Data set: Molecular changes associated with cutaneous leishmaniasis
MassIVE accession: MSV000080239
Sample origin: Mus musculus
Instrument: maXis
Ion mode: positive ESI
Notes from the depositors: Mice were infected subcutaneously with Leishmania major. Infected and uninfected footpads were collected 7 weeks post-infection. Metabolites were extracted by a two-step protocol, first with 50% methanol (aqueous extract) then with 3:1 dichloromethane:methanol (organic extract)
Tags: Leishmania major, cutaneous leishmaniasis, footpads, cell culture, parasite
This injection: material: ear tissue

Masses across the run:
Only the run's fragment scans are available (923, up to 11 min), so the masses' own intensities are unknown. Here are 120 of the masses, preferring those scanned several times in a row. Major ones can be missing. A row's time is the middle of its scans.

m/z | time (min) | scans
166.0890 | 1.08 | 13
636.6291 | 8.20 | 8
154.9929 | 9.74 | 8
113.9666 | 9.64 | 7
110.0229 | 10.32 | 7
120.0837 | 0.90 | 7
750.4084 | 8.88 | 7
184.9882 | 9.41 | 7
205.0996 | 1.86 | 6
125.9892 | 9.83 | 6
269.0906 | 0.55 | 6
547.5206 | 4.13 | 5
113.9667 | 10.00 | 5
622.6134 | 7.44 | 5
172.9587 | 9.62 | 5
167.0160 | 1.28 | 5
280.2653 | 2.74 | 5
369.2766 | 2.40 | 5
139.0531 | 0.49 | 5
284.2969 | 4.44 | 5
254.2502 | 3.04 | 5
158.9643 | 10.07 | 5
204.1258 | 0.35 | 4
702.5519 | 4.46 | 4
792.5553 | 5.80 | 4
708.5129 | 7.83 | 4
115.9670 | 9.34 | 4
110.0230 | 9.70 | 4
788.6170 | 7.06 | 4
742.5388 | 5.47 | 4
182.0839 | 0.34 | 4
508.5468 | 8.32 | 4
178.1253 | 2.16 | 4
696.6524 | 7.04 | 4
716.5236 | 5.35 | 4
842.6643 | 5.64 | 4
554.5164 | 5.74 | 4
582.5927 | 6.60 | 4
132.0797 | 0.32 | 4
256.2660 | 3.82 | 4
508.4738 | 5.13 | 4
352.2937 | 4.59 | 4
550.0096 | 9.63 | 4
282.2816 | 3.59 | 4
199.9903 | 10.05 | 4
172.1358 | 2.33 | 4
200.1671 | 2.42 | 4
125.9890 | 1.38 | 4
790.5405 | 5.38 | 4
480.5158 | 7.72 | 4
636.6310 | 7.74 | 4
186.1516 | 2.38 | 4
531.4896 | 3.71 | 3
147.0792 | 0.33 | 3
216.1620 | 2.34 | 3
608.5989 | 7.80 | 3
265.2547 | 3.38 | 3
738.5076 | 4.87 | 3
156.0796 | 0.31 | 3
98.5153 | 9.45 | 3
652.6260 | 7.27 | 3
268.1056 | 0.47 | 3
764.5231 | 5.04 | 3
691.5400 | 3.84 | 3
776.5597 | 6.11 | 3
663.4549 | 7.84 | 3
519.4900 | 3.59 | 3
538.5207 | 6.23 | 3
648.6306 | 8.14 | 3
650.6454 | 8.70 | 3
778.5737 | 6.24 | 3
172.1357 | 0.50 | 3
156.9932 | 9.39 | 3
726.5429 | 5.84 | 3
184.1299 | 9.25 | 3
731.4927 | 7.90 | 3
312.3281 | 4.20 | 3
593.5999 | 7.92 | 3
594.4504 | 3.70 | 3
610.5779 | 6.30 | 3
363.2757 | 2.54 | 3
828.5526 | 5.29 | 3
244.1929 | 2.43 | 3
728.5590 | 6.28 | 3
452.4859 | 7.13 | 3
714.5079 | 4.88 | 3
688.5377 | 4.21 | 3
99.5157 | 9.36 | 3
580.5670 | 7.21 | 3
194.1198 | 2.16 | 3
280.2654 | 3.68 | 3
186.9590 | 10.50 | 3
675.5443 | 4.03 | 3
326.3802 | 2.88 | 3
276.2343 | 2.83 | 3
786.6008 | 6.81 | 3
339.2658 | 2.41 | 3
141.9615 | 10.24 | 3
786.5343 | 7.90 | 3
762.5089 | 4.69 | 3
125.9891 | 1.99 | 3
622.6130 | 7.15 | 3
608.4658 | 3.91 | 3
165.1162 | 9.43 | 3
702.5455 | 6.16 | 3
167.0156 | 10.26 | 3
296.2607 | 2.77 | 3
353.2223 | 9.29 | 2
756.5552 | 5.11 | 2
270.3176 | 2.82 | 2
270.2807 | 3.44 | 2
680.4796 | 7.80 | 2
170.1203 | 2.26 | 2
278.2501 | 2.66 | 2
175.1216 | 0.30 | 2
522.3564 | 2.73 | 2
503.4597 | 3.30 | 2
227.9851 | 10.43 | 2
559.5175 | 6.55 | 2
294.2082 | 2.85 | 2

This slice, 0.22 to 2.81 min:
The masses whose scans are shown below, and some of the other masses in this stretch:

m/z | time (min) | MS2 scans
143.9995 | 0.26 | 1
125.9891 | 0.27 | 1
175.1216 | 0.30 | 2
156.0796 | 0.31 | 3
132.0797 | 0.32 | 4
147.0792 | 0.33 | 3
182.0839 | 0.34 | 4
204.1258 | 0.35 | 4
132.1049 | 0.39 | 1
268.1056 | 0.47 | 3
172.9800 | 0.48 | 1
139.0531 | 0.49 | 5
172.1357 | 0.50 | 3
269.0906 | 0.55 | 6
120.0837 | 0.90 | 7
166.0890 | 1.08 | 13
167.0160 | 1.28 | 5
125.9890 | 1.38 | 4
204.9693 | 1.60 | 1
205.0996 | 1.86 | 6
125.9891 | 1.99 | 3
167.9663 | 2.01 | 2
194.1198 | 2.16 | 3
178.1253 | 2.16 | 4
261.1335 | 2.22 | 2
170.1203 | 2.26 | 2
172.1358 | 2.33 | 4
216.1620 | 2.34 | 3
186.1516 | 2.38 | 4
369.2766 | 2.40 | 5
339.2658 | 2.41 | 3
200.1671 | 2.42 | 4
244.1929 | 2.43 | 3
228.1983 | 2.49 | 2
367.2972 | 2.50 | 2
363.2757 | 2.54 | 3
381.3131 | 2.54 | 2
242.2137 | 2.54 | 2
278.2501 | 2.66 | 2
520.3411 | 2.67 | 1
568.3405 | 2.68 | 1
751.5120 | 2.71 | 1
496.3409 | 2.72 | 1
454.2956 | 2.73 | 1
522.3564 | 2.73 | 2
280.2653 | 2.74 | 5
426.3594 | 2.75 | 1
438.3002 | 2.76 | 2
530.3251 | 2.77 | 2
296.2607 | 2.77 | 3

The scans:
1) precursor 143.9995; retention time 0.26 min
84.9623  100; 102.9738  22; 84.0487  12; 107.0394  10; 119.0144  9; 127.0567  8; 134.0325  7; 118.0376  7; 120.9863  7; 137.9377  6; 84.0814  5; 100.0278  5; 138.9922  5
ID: Likely inorganic or metal-containing ion. This scan alone may not settle the call. Estimated probability 0.73.

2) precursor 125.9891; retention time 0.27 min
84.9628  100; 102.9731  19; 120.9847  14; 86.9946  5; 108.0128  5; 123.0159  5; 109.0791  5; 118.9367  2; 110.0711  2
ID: Likely inorganic or metal-containing ion. Estimated probability 0.80.

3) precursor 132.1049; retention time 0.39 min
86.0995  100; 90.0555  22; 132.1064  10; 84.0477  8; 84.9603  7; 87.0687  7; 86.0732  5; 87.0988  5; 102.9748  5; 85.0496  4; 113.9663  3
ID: Precursor loses CH2O2 to 86.0995. Formula: undetermined. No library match.

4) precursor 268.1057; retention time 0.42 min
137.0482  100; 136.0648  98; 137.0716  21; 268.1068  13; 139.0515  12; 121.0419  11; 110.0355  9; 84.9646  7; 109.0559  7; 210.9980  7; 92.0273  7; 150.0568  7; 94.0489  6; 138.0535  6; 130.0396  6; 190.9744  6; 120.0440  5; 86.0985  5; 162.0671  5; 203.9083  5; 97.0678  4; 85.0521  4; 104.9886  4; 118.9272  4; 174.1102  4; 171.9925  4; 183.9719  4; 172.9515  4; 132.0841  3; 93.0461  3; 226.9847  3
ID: [M+H]+ of C10H13N5O4; a weak lead is Adenosine, Nc1ncnc2c1ncn2C1OC(CO)C(O)C1O or something close to it.

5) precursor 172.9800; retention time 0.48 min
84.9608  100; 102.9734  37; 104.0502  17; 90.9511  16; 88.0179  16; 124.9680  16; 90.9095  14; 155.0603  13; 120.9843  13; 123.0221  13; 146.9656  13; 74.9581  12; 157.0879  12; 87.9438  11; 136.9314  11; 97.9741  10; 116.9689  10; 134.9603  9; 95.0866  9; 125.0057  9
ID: Formula: undetermined. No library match.

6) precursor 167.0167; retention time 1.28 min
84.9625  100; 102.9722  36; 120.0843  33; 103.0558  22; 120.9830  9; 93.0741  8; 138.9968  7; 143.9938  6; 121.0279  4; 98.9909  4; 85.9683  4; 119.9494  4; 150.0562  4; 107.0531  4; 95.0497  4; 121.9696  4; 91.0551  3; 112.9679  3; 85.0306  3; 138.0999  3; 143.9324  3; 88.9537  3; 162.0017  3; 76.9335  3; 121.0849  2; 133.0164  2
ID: Likely inorganic or metal-containing ion. This scan alone may not settle the call. Estimated probability 0.70.

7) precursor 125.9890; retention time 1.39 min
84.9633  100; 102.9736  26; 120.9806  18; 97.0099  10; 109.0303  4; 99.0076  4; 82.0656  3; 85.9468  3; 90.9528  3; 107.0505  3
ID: Likely inorganic or metal-containing ion. Estimated probability 0.80.

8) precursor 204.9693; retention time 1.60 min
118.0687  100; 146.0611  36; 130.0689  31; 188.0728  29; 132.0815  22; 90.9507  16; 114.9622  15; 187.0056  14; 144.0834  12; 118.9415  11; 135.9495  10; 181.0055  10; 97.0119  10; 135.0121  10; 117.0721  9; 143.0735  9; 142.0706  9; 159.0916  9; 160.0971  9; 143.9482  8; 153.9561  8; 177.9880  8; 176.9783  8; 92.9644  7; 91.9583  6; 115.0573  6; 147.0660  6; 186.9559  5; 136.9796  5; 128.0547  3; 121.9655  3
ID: Formula: undetermined. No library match.

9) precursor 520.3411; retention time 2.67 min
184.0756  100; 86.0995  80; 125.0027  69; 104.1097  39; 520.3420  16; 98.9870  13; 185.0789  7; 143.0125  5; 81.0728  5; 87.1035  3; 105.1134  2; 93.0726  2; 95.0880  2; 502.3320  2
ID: C26H51NO7P+; most likely C26H50NO7P as [M+H]+. No structure assigned. Estimated probability 0.98. Likely class: Glycerophospholipids.
Peak formulas, by exact mass:
- 184.0756 C12H10NO+
- 520.3420 C26H51NO7P+ precursor

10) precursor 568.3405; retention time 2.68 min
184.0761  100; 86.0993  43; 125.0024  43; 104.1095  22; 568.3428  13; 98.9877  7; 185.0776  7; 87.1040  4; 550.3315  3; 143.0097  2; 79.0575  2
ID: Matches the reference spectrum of LPC 22:6: C30H50NO7P, ion [M+H]+. Class: lysophosphatidylcholine.
Peak formulas, by exact mass:
- 184.0761 C12H10NO+
- 568.3428 C30H51NO7P+ precursor

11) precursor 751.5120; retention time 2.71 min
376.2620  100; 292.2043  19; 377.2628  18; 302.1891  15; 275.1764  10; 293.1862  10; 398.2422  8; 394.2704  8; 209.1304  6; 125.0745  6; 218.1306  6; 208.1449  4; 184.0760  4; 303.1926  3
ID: Ion formula probably C42H67N6O6+. Estimated probability 0.81.
Peak formulas, by exact mass:
- 275.1764 C16H23N2O2+
- 293.1862 C16H25N2O3+
- 302.1891 C22H24N+
- 394.2704 C21H36N3O4+

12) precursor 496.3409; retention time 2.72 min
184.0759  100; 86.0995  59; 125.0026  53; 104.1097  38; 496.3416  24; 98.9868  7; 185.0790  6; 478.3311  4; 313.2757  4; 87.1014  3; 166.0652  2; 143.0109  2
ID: LPC 16:0, C24H51NO7P, [M]+ (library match). Class: lysophosphatidylcholine.
Peak formulas, by exact mass:
- 184.0759 C12H10NO+
- 313.2757 C19H37O3+
- 478.3311 C24H49NO6P+ (loss of H2O)
- 496.3416 C24H51NO7P+ precursor

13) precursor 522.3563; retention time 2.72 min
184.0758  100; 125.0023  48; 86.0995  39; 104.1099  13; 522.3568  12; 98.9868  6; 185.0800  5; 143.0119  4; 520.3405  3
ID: The ion is C26H53NO7P+. Estimated probability 1.00. Likely class: Glycerophospholipids.
Peak formulas, by exact mass:
- 184.0758 C12H10NO+
- 522.3568 C26H53NO7P+ precursor

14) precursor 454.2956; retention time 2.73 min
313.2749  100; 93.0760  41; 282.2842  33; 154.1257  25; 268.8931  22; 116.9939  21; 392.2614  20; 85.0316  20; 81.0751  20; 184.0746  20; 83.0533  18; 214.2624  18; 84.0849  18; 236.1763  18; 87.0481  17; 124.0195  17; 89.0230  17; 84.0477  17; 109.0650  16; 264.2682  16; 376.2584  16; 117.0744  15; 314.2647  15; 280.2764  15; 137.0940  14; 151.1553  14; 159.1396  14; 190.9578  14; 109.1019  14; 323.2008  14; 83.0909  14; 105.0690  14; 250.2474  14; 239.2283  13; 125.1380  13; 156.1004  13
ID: Ion formula probably C21H45NO7P+. This scan alone may not settle the call.

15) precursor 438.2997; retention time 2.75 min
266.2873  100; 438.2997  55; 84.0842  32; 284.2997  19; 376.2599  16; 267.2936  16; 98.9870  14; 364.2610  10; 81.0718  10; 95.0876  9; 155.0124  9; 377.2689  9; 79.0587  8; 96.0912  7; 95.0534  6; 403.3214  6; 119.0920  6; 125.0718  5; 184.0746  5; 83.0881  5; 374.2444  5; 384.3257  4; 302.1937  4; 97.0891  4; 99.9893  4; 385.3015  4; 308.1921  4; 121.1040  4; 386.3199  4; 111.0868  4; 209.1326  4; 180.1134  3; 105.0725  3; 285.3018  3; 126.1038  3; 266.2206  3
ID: The ion is C21H45NO6P+. Much of the strong signal is not assigned to this ion.

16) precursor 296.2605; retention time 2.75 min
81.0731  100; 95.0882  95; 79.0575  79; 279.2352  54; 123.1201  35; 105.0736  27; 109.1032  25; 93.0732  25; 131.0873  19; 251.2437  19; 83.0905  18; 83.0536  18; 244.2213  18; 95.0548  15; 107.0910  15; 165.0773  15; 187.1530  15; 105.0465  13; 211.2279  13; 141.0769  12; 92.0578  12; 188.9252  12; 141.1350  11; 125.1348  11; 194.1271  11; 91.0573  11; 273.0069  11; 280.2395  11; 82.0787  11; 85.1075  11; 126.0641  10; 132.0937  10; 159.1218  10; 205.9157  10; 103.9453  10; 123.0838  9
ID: Ion formula probably C18H34NO2+. Much of the strong signal is not assigned to this ion.

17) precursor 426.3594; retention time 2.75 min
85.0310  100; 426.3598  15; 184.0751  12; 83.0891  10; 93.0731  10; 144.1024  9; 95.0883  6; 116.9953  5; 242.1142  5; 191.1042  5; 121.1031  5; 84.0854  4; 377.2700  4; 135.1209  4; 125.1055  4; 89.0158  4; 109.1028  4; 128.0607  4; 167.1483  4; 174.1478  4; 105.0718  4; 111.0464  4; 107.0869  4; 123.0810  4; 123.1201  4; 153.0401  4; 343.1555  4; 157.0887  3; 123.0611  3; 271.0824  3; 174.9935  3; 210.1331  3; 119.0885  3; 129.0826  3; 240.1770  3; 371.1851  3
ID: The ion is C25H48NO4+. Much of the strong signal is not assigned to this ion.

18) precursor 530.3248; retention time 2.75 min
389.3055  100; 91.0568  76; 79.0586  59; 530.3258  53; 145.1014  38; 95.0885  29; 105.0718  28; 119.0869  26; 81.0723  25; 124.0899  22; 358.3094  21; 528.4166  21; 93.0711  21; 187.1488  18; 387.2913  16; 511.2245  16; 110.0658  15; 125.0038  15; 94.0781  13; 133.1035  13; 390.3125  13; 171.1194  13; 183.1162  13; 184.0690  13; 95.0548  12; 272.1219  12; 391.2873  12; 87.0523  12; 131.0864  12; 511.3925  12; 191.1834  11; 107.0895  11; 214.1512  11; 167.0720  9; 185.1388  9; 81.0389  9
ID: Ion formula probably C27H49NO7P+.

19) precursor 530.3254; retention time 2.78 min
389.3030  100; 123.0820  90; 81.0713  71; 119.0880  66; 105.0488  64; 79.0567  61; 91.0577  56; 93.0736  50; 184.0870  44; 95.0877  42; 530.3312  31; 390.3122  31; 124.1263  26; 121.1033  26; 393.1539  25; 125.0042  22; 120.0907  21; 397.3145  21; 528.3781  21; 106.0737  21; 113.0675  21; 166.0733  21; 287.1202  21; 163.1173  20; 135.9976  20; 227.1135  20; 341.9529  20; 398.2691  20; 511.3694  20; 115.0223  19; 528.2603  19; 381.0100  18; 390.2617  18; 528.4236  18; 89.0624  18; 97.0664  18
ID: Fragments are those of a lysophosphatidylethanolamine. Mass fits LPE 22:4, C27H48NO7P, as [M+H]+.
Peak formulas, by exact mass:
- 389.3030 C25H41O3+
- 390.3122 C21H45NO3P+
- 530.3312 C27H49NO7P+ precursor

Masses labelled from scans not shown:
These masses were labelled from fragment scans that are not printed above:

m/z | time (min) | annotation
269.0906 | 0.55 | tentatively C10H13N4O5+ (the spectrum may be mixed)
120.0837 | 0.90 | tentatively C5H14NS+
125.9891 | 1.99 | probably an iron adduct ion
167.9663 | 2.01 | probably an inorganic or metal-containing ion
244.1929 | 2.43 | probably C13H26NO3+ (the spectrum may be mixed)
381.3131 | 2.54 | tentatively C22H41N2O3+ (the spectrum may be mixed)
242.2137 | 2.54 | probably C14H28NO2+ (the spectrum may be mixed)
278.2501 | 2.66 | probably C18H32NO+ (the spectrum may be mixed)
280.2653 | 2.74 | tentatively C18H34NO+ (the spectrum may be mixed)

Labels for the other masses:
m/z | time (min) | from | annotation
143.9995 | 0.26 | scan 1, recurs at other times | probably an inorganic or metal-containing ion (perhaps background, or a peak's tail)
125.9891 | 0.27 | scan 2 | probably an inorganic or metal-containing ion
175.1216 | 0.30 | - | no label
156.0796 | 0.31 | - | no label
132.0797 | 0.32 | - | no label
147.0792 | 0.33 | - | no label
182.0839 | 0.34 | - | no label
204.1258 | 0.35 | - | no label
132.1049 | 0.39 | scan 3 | no label
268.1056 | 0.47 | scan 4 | tentatively Adenosine or an isomer, C10H13N5O4 [M+H]+
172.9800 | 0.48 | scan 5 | no label
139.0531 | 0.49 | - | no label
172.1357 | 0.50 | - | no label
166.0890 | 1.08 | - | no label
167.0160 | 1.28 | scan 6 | probably an inorganic or metal-containing ion
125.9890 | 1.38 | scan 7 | probably an inorganic or metal-containing ion
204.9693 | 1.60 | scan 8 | no label
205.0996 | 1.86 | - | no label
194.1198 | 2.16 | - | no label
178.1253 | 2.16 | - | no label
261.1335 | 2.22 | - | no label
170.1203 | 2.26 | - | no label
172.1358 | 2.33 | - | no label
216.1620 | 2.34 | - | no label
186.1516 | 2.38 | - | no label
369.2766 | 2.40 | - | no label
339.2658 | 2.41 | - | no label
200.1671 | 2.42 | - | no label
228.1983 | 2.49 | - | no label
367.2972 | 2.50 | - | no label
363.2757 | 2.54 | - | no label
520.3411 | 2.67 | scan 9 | probably C26H50NO7P [M+H]+
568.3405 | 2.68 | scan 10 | putatively LPC 22:6, C30H50NO7P [M+H]+
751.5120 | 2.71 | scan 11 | tentatively C42H67N6O6+
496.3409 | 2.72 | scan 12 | putatively LPC 16:0, C24H51NO7P [M]+
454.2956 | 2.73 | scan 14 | tentatively C21H45NO7P+
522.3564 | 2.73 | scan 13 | C26H53NO7P+
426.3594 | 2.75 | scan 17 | probably C25H48NO4+ (the spectrum may be mixed)
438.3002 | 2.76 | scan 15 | probably C21H45NO6P+ (the spectrum may be mixed)
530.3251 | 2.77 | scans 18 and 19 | LPE 22:4, C27H48NO7P [M+H]+
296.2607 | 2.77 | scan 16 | tentatively C18H34NO2+ (the spectrum may be mixed)